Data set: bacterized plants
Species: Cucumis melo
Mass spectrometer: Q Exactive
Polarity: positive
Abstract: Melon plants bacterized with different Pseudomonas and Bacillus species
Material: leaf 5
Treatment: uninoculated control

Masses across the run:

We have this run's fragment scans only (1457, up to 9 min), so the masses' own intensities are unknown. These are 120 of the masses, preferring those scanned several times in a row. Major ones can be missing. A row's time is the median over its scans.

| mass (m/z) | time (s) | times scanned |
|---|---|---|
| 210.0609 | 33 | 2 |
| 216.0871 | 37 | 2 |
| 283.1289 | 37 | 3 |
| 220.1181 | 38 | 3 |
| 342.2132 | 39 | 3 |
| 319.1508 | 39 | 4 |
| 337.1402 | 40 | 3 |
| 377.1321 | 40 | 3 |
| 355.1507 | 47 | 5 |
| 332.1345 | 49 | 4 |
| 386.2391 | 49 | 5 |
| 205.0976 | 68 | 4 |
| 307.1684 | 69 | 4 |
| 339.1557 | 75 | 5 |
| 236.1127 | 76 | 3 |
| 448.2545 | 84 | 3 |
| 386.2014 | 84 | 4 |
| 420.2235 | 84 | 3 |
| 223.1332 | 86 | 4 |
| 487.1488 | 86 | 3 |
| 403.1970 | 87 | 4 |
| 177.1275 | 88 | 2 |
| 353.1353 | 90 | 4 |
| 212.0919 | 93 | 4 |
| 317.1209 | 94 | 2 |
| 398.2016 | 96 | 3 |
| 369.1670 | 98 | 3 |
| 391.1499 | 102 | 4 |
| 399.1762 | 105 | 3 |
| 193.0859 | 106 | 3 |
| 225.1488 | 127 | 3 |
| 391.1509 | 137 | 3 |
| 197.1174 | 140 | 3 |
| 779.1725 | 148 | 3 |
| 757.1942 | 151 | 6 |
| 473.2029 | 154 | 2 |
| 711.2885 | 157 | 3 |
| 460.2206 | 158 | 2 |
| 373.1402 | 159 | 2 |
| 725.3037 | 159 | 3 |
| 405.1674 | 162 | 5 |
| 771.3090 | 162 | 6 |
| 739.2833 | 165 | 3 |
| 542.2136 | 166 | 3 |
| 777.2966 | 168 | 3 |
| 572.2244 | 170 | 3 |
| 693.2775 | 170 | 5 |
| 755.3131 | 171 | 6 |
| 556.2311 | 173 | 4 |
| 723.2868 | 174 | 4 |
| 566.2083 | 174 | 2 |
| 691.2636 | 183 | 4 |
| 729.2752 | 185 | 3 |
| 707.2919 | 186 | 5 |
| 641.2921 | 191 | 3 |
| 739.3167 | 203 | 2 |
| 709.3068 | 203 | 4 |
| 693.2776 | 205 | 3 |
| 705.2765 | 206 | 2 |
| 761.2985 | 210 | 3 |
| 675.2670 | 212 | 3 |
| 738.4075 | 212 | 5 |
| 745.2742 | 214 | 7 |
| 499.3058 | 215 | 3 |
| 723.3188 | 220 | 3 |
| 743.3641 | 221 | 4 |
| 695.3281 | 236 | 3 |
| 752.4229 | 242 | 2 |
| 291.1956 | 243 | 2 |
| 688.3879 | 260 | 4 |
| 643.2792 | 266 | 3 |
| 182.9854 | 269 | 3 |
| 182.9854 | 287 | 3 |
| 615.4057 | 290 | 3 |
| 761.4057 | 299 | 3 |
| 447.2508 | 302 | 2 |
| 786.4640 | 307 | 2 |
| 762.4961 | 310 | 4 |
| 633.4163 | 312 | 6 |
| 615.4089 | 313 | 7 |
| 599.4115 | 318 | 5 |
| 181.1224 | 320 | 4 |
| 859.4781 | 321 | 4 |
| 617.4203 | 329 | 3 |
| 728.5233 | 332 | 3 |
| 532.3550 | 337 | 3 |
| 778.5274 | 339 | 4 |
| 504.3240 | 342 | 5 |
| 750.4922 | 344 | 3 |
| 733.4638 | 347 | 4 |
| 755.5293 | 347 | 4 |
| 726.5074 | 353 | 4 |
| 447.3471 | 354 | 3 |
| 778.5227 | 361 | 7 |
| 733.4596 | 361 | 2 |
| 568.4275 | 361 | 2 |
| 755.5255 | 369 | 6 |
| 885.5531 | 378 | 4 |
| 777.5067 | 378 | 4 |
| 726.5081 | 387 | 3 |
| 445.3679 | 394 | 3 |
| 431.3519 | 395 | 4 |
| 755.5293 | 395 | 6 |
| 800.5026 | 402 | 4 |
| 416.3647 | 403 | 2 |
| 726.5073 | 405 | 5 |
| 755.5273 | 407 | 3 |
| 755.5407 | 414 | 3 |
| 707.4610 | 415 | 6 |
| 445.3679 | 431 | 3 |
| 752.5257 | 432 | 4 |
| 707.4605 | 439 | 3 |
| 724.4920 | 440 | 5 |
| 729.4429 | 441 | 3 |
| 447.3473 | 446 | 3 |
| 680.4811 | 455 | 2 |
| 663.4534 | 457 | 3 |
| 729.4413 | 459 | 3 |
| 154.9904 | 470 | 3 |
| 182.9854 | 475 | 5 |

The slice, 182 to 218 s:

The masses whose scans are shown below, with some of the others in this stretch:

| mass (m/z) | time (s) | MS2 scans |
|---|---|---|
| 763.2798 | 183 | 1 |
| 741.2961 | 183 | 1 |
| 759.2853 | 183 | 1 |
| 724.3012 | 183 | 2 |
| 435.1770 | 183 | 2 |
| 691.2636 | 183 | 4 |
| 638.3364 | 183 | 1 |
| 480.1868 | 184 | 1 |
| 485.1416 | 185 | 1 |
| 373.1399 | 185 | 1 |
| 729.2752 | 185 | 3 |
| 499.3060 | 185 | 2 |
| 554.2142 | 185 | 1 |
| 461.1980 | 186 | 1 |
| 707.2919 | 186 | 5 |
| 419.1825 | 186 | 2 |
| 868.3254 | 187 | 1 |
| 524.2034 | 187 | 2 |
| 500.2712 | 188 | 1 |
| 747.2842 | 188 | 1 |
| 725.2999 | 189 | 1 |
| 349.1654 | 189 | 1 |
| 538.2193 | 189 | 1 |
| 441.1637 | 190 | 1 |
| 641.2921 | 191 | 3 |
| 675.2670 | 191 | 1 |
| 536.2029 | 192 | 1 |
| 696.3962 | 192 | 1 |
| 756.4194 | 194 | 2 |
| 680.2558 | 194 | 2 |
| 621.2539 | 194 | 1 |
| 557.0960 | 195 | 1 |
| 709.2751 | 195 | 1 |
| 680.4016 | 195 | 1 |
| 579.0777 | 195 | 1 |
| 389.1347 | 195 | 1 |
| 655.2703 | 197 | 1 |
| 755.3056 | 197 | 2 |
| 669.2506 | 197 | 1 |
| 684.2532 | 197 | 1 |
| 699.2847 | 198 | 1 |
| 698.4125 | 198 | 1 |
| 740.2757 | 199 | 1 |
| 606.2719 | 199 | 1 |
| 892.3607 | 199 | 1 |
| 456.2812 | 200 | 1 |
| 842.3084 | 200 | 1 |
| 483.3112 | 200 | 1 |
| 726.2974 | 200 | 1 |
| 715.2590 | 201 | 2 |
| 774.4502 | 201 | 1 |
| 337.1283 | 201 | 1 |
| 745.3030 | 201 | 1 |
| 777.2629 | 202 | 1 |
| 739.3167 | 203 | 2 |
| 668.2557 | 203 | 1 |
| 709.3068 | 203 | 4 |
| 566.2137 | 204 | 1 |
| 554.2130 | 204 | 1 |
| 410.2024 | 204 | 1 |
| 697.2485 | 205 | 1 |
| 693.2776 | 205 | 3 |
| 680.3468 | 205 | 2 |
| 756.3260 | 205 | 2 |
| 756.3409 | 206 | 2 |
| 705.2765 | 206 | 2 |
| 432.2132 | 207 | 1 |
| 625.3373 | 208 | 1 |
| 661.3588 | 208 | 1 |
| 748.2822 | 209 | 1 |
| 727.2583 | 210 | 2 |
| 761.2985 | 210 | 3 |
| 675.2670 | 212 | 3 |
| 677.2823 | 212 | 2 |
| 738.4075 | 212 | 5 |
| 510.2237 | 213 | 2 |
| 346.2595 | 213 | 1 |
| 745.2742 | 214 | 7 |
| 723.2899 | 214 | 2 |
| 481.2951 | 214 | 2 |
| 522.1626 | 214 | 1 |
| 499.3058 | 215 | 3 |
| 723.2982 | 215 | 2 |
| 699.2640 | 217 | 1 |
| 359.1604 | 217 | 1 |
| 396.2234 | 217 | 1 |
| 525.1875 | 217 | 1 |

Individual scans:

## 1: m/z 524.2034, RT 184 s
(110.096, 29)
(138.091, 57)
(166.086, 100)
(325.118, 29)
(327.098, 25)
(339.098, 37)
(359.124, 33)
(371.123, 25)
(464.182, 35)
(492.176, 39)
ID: C27H30N3O8+; most likely C27H29N3O8 as [M+H]+. No structure assigned. Estimated probability 0.83.
Peak formulas, by exact mass:
m/z 492.176 C26H26N3O7+ (CH4O lost)
m/z 464.182 C25H26N3O6+ (C2H4O2 lost)
m/z 371.123 C19H19N2O6+
m/z 359.124 C18H19N2O6+
m/z 339.098 C18H15N2O5+
m/z 327.098 C17H15N2O5+
m/z 325.118 C18H17N2O4+
m/z 166.086 C9H12NO2+
m/z 138.091 C8H12NO+
m/z 110.096 C7H12N+

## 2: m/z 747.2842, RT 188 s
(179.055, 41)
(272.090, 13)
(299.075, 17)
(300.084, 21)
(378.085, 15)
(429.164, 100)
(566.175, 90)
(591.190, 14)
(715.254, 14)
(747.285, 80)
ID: Tentative composition C37H47O16+. This ion alone may not settle the call.

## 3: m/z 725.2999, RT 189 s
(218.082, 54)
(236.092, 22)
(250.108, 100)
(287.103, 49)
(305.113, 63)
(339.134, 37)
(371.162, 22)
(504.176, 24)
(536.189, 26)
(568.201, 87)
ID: No confident match or formula.

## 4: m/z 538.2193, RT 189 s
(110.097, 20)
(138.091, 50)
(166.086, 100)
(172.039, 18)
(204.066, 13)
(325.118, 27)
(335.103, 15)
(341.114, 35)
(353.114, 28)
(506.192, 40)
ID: C28H32N3O8+; most likely C28H31N3O8 as [M+H]+. No structure assigned. Estimated probability 0.82.
Peak formulas, by exact mass:
m/z 506.192 C27H28N3O7+ (CH4O lost)
m/z 353.114 C19H17N2O5+
m/z 341.114 C18H17N2O5+
m/z 335.103 C19H15N2O4+
m/z 325.118 C18H17N2O4+
m/z 204.066 C11H10NO3+
m/z 172.039 C10H6NO2+
m/z 166.086 C9H12NO2+
m/z 138.091 C8H12NO+
m/z 110.097 C7H12N+

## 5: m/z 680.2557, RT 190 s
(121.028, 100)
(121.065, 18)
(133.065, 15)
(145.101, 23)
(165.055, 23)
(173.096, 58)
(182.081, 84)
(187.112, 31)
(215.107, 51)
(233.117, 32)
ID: Formula candidates: C32H42NO15+ 0.76. The first would be C32H38O15 as [M+NH4]+. Assuming C32H42NO15+: assigned product ions: 233.117 C14H17O3+, 215.107 C14H15O2+, 187.112 C13H15O+, 182.081 C9H12NO3+, 173.096 C12H13O+, 165.055 C9H9O3+, 145.101 C11H13+, 133.065 C9H9O+, 121.065 C8H9O+, 121.028 C7H5O2+.

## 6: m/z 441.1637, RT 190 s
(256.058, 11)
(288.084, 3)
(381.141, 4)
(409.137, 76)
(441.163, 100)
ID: Tentative composition C21H26N2NaO7+. Estimated probability 0.51.
Peak formulas, by exact mass:
m/z 441.163 C21H26N2NaO7+ (precursor)
m/z 409.137 C20H22N2NaO6+ (CH4O lost)
m/z 381.141 C19H22N2NaO5+ (C2H4O2 lost)
m/z 288.084 C13H15NNaO5+
m/z 256.058 C12H11NNaO4+
Possible structures for C21H26N2O7 [M+Na]+ (probability):
COC(=O)NCCc1cc(OC)c(OC)cc1NC(=O)c1ccc(OC)c(OC)c1 (20%)
not listed (80%)

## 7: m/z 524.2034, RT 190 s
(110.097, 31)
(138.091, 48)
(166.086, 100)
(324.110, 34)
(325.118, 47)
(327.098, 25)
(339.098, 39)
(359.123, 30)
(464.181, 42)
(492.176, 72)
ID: C27H30N3O8+; most likely C27H29N3O8 as [M+H]+. No structure assigned. Estimated probability 0.82.
Peak formulas, by exact mass:
m/z 492.176 C26H26N3O7+ (CH4O lost)
m/z 464.181 C25H26N3O6+ (C2H4O2 lost)
m/z 359.123 C18H19N2O6+
m/z 339.098 C18H15N2O5+
m/z 327.098 C17H15N2O5+
m/z 325.118 C18H17N2O4+
m/z 324.110 C18H16N2O4+•
m/z 166.086 C9H12NO2+
m/z 138.091 C8H12NO+
m/z 110.097 C7H12N+

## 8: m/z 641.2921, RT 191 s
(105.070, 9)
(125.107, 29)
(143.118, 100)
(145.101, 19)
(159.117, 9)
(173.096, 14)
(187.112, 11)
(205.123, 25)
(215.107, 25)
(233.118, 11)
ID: Low-mass fragments fit 159.117 C12H15+, 145.101 C11H13+, 143.118 C7H15N2O+, 125.107 C7H13N2+, 105.070 C8H9+. Formula candidates: C30H45N2O13+ 0.47.

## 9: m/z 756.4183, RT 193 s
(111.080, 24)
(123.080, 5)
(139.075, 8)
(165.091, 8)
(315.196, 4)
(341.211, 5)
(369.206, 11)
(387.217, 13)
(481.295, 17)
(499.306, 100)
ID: C38H62NO14+; most likely C38H58O14 as [M+NH4]+. No structure assigned. Estimated probability 0.72.
Peak formulas, by exact mass:
m/z 499.306 C30H43O6+
m/z 387.217 C23H31O5+
m/z 369.206 C23H29O4+
m/z 341.211 C22H29O3+
m/z 315.196 C20H27O3+
m/z 165.091 C10H13O2+
m/z 139.075 C8H11O2+
m/z 123.080 C8H11O+
m/z 111.080 C7H11O+
Possible structures for C38H58O14 [M+NH4]+ (probability):
CC(=O)OC(C)(C)C=CC(=O)C(C)(O)C1C(O)CC2(C)C3C(O)C=C4C(CC(OC5OC(CO)C(O)C(O)C5O)C(O)C4(C)C)C3(C)C(=O)CC12C (in silico) (10%)
not listed (90%)

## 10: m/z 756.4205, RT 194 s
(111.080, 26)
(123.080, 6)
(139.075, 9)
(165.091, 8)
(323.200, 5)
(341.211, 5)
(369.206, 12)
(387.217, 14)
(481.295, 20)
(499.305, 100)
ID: C38H62NO14+; most likely C38H58O14 as [M+NH4]+. No structure assigned. Estimated probability 0.72.
Peak formulas, by exact mass:
m/z 499.305 C30H43O6+
m/z 387.217 C23H31O5+
m/z 369.206 C23H29O4+
m/z 341.211 C22H29O3+
m/z 323.200 C22H27O2+
m/z 165.091 C10H13O2+
m/z 139.075 C8H11O2+
m/z 123.080 C8H11O+
m/z 111.080 C7H11O+
Possible structures for C38H58O14 [M+NH4]+ (probability):
CC(=O)OC(C)(C)C=CC(=O)C(C)(O)C1C(O)CC2(C)C3C(O)C=C4C(CC(OC5OC(CO)C(O)C(O)C5O)C(O)C4(C)C)C3(C)C(=O)CC12C (in silico) (10%)
not listed (90%)

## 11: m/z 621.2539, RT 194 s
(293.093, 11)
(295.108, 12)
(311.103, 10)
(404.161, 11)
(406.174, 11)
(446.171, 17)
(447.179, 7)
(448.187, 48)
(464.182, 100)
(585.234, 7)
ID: Unknown.

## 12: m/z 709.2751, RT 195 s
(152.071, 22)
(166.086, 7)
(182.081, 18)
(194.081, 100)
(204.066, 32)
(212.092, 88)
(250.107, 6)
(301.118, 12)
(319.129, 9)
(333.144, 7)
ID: Low-mass fragments fit 152.071 C8H10NO2+. Formula candidates: C40H41N2O10+ 0.12.

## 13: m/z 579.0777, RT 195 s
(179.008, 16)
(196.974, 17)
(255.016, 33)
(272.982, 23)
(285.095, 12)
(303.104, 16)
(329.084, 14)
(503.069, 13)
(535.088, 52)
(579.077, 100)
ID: Precursor loses CO2 to 535.088.

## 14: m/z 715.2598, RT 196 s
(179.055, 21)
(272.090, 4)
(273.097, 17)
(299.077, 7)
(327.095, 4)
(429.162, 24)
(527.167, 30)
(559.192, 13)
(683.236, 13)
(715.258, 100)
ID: Tentative composition C35H40N4NaO11+. Estimated probability 0.50.
Peak formulas, by exact mass:
m/z 715.258 C35H40N4NaO11+ (precursor)
m/z 272.090 C13H15NNaO4+
m/z 179.055 C6H11O6+

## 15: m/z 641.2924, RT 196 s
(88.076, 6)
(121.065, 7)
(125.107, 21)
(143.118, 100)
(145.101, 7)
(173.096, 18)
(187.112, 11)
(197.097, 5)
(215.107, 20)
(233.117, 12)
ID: Low-mass fragments fit 145.101 C11H13+, 143.118 C7H15N2O+, 125.107 C7H13N2+, 121.065 C8H9O+, 88.076 C4H10NO+. Formula candidates: C30H45N2O13+ 0.43.

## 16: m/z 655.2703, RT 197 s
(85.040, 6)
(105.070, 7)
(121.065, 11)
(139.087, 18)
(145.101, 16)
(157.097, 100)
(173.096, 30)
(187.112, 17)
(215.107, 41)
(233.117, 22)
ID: Low-mass fragments fit 157.097 C7H13N2O2+, 145.101 C11H13+, 139.087 C7H11N2O+, 121.065 C8H9O+, 105.070 C8H9+, 85.040 C3H5N2O+.

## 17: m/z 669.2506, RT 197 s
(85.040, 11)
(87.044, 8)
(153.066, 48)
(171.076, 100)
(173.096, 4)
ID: Low-mass fragments fit 171.076 C7H11N2O3+, 153.066 C7H9N2O2+, 87.044 C4H7O2+, 85.040 C3H5N2O+. Formula candidates: C30H41N2O15+ 0.27.

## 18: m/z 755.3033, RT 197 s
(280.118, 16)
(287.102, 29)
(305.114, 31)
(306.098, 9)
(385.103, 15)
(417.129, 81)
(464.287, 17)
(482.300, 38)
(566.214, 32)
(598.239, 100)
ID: Unassigned.

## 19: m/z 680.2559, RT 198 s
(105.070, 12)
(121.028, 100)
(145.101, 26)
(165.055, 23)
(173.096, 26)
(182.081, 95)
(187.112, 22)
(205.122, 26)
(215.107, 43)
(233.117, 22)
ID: Formula candidates: C32H42NO15+ 0.76. The first would be C32H38O15 as [M+NH4]+. Assuming C32H42NO15+: fragment formulas: 233.117 C14H17O3+, 215.107 C14H15O2+, 205.122 C13H17O2+, 187.112 C13H15O+, 182.081 C9H12NO3+, 173.096 C12H13O+, 165.055 C9H9O3+, 145.101 C11H13+, 121.028 C7H5O2+, 105.070 C8H9+.

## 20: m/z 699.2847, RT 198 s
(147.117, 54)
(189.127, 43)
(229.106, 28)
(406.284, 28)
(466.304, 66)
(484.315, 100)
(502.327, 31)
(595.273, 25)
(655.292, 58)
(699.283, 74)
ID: Low-mass fragments fit 147.117 C11H15+.

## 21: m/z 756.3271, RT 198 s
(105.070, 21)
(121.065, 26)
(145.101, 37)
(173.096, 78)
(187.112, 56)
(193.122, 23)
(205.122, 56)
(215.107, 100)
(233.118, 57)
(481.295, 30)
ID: Low-mass fragments fit 145.101 C11H13+, 121.065 C8H9O+, 105.070 C8H9+.

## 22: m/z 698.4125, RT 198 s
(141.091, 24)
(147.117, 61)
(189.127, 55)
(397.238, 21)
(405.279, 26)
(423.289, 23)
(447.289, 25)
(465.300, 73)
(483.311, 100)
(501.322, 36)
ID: The ion is C36H60NO12+. Estimated probability 0.99.
Peak formulas, by exact mass:
m/z 501.322 C30H45O6+
m/z 189.127 C13H17O+
m/z 147.117 C11H15+
m/z 141.091 C8H13O2+

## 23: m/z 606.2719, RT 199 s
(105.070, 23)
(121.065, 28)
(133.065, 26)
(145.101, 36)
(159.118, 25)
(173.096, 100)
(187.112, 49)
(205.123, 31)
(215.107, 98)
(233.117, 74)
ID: Low-mass fragments fit 145.101 C11H13+, 121.065 C8H9O+, 105.070 C8H9+. Formula candidates: C34H40NO9+ 0.08.

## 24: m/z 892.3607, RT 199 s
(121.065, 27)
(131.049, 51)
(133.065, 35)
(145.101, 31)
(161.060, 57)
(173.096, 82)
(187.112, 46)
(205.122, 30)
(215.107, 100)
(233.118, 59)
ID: Tentative composition C43H58NO19+. A better scan would help confirm this. Estimated probability 0.79.
Peak formulas, by exact mass:
m/z 233.118 C14H17O3+
m/z 215.107 C14H15O2+
m/z 205.122 C13H17O2+
m/z 187.112 C13H15O+
m/z 173.096 C12H13O+
m/z 161.060 C10H9O2+
m/z 145.101 C11H13+
m/z 133.065 C9H9O+
m/z 131.049 C9H7O+
m/z 121.065 C8H9O+

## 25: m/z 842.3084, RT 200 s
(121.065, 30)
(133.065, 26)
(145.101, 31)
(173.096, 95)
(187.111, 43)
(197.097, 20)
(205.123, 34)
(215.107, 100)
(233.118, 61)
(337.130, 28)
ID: Tentative composition C38H52NO20+. Estimated probability 0.51.
Peak formulas, by exact mass:
m/z 337.130 C20H19NO4+•
m/z 233.118 C14H17O3+
m/z 215.107 C14H15O2+
m/z 205.123 C13H17O2+
m/z 187.111 C13H15O+
m/z 173.096 C12H13O+
m/z 145.101 C11H13+
m/z 133.065 C9H9O+
m/z 121.065 C8H9O+

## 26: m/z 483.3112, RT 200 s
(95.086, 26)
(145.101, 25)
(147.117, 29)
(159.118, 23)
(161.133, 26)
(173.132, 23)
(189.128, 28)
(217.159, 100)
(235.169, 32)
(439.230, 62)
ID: Tentative composition C30H43O5+. Estimated probability 0.78.
Peak formulas, by exact mass:
m/z 235.169 C15H23O2+
m/z 217.159 C15H21O+
m/z 189.128 C13H17O+
m/z 173.132 C13H17+
m/z 161.133 C12H17+
m/z 159.118 C12H15+
m/z 147.117 C11H15+
m/z 145.101 C11H13+
m/z 95.086 C7H11+

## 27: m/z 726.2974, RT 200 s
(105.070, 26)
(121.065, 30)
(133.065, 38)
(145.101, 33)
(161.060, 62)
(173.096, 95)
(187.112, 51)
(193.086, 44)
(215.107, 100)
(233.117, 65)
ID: Formula candidates: C34H48NO16+ 0.81. The first would be C34H44O16 as [M+NH4]+. Assuming C34H48NO16+: fragments: 233.117 C14H17O3+, 215.107 C14H15O2+, 193.086 C11H13O3+, 187.112 C13H15O+, 173.096 C12H13O+, 161.060 C10H9O2+, 145.101 C11H13+, 133.065 C9H9O+, 121.065 C8H9O+, 105.070 C8H9+.

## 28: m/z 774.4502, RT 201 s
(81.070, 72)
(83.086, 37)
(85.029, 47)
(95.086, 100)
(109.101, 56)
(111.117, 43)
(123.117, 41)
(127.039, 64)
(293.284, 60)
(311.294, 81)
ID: Low-mass fragments fit 127.039 C6H7O3+, 123.117 C9H15+, 111.117 C8H15+, 109.101 C8H13+, 95.086 C7H11+, 85.029 C4H5O2+, 83.086 C6H11+, 81.070 C6H9+.

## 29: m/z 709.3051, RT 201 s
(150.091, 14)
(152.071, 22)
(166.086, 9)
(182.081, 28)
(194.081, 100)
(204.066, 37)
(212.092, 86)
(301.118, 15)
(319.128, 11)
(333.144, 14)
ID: Low-mass fragments fit 152.071 C8H10NO2+, 150.091 C9H12NO+.

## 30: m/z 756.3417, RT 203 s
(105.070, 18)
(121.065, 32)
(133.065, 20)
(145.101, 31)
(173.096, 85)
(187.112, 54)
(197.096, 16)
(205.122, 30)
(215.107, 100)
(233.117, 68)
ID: Tentative composition C36H54NO16+. Estimated probability 0.57.
Peak formulas, by exact mass:
m/z 233.117 C14H17O3+
m/z 215.107 C14H15O2+
m/z 205.122 C13H17O2+
m/z 197.096 C14H13O+
m/z 187.112 C13H15O+
m/z 173.096 C12H13O+
m/z 145.101 C11H13+
m/z 133.065 C9H9O+
m/z 121.065 C8H9O+
m/z 105.070 C8H9+

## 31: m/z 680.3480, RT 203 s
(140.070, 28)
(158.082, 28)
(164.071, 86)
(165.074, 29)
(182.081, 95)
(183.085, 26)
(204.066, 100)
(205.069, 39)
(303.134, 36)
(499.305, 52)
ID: Low-mass fragments fit 158.082 C7H12NO3+, 140.070 C7H10NO2+.

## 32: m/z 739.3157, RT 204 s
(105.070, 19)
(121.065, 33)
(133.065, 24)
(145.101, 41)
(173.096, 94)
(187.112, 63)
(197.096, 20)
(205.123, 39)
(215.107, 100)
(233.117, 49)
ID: Tentative composition C36H51O16+. This ion alone may not settle the call. Estimated probability 0.74.
Peak formulas, by exact mass:
m/z 233.117 C14H17O3+
m/z 215.107 C14H15O2+
m/z 205.123 C13H17O2+
m/z 197.096 C14H13O+
m/z 187.112 C13H15O+
m/z 173.096 C12H13O+
m/z 145.101 C11H13+
m/z 133.065 C9H9O+
m/z 121.065 C8H9O+
m/z 105.070 C8H9+

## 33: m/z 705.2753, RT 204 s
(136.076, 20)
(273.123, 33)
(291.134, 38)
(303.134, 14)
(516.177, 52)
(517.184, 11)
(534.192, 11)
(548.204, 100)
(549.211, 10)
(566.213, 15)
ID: Low-mass fragments fit 136.076 C8H10NO+. Possible markers: 136.076 (tyrosine immonium).

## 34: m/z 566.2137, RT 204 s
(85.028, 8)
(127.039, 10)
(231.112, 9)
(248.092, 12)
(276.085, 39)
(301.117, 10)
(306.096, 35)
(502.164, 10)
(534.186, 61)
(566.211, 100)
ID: Precursor loses CH4O to 534.186. Low-mass fragments fit 127.039 C6H7O3+, 85.028 C4H5O2+. Formula candidates: C29H32N3O9+ 0.17.

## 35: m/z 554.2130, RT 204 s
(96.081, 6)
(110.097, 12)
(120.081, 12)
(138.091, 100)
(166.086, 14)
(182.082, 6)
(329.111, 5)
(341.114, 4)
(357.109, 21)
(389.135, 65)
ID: Low-mass fragments fit 138.091 C8H12NO+, 120.081 C8H10N+, 110.097 C7H12N+, 96.081 C6H10N+. Formula candidates: C28H32N3O9+ 0.11.

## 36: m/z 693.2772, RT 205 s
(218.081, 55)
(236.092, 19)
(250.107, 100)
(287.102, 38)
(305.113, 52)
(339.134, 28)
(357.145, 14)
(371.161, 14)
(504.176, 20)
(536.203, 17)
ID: Tentative composition C35H41N4O11+. This ion alone may not settle the call. Estimated probability 0.69.
Peak formulas, by exact mass:
m/z 536.203 C28H30N3O8+
m/z 504.176 C27H26N3O7+
m/z 371.161 C20H23N2O5+
m/z 357.145 C19H21N2O5+
m/z 339.134 C19H19N2O4+
m/z 305.113 C15H17N2O5+
m/z 287.102 C15H15N2O4+
m/z 250.107 C13H16NO4+
m/z 236.092 C12H14NO4+
m/z 218.081 C12H12NO3+

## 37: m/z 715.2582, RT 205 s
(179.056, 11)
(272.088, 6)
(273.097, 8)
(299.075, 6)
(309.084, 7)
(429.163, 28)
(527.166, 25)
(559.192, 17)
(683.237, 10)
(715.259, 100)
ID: Tentative composition C35H40N4NaO11+. Estimated probability 0.50.

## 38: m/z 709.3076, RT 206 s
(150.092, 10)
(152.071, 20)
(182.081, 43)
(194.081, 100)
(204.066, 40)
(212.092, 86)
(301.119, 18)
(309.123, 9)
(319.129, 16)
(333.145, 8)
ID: Low-mass fragments fit 152.071 C8H10NO2+, 150.092 C9H12NO+.

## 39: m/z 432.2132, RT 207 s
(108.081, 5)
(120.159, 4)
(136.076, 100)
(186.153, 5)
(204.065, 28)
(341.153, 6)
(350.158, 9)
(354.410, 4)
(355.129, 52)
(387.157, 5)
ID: Low-mass fragments fit 136.076 C8H10NO+. Possible markers: 136.076 (tyrosine immonium). Formula candidates: C22H30N3O6+ 0.50.

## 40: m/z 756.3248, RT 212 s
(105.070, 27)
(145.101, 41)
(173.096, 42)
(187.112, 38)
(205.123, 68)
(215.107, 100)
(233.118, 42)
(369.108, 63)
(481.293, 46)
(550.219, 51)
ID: Low-mass fragments fit 145.101 C11H13+, 105.070 C8H9+.

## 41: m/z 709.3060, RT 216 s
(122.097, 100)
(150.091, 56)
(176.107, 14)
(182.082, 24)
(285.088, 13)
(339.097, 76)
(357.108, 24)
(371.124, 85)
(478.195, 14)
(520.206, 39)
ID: Low-mass fragments fit 150.091 C9H12NO+, 122.097 C8H12N+.

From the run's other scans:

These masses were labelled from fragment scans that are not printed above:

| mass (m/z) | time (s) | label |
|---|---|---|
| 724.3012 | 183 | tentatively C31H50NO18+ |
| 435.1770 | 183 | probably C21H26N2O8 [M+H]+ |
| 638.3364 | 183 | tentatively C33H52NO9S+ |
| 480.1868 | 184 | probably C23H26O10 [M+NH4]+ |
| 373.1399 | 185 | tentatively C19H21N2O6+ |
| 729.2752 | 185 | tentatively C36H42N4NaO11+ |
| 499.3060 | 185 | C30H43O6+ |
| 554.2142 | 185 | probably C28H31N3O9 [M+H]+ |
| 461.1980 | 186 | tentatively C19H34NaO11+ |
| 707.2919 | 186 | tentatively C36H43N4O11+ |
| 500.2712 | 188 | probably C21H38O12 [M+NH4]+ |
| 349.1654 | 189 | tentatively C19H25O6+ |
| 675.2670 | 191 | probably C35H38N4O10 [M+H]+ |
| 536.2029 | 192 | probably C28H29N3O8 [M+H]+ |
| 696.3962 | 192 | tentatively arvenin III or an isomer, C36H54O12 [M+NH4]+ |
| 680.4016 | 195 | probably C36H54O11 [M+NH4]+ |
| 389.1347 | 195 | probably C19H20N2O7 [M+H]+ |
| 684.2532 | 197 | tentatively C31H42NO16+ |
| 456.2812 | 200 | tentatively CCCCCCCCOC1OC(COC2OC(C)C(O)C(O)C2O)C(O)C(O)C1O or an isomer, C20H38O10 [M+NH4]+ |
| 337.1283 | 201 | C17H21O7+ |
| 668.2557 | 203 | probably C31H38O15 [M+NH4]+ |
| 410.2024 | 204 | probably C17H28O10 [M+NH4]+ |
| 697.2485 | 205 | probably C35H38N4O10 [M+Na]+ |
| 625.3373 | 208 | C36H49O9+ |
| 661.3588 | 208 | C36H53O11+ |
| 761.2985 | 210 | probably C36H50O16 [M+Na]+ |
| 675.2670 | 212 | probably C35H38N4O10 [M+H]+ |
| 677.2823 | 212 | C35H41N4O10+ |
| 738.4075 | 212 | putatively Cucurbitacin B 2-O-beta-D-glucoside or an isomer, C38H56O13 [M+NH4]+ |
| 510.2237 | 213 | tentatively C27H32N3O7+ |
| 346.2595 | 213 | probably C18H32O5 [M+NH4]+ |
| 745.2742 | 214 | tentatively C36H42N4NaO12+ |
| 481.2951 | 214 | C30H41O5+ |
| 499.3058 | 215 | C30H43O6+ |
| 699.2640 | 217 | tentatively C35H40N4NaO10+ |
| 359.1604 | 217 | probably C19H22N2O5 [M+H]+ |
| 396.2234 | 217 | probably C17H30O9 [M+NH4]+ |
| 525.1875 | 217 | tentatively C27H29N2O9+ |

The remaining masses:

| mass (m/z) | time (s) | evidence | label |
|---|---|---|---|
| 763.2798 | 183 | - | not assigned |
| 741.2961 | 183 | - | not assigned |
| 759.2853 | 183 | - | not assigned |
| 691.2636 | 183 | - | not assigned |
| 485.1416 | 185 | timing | probably [M+Na]+ of the molecule that gives 480.1868 (C23H26O10) |
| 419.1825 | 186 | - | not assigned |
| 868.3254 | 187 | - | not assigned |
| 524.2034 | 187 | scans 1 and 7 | probably C27H29N3O8 [M+H]+ |
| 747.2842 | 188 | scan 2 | tentatively C37H47O16+ |
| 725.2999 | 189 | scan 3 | not assigned |
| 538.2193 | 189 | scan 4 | probably C28H31N3O8 [M+H]+ |
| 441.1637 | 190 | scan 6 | tentatively C21H26N2NaO7+ |
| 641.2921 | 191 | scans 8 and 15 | not assigned |
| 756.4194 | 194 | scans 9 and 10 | probably C38H58O14 [M+NH4]+ |
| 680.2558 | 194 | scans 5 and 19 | not assigned |
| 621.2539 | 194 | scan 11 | not assigned |
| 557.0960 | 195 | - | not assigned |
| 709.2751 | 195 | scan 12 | not assigned |
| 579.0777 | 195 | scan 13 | not assigned |
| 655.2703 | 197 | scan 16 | not assigned |
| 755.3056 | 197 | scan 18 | not assigned |
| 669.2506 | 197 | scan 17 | not assigned |
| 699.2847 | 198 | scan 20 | not assigned |
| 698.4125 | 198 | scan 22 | C36H60NO12+ |
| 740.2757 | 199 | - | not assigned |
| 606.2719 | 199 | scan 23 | not assigned |
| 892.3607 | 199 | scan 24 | tentatively C43H58NO19+ |
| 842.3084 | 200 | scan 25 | tentatively C38H52NO20+ |
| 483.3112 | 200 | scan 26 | tentatively C30H43O5+ |
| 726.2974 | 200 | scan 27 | not assigned |
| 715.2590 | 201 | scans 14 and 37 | tentatively C35H40N4NaO11+ |
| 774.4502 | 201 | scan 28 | not assigned |
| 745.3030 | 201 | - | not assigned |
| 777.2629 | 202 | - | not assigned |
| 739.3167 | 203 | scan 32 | tentatively C36H51O16+ |
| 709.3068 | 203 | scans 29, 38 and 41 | not assigned |
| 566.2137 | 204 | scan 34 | not assigned |
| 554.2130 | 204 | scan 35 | not assigned |
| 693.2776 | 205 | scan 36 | tentatively C35H41N4O11+ |
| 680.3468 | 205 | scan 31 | not assigned |
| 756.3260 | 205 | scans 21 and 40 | not assigned |
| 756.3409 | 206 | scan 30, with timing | probably [M+NH4]+ of the molecule that gives 761.2985 (C36H50O16) |
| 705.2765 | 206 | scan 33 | not assigned |
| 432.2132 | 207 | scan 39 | not assigned |
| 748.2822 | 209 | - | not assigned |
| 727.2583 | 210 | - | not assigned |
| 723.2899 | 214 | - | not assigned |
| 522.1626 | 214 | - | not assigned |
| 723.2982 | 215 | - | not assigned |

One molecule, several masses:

- At 184 s, 2 masses probably come from one molecule, C23H26O10: 480.1868 [M+NH4]+ and 485.1416 [M+Na]+.
- At 210 s, 2 masses probably come from one molecule, C36H50O16: 761.2985 [M+Na]+ and 756.3409 [M+NH4]+.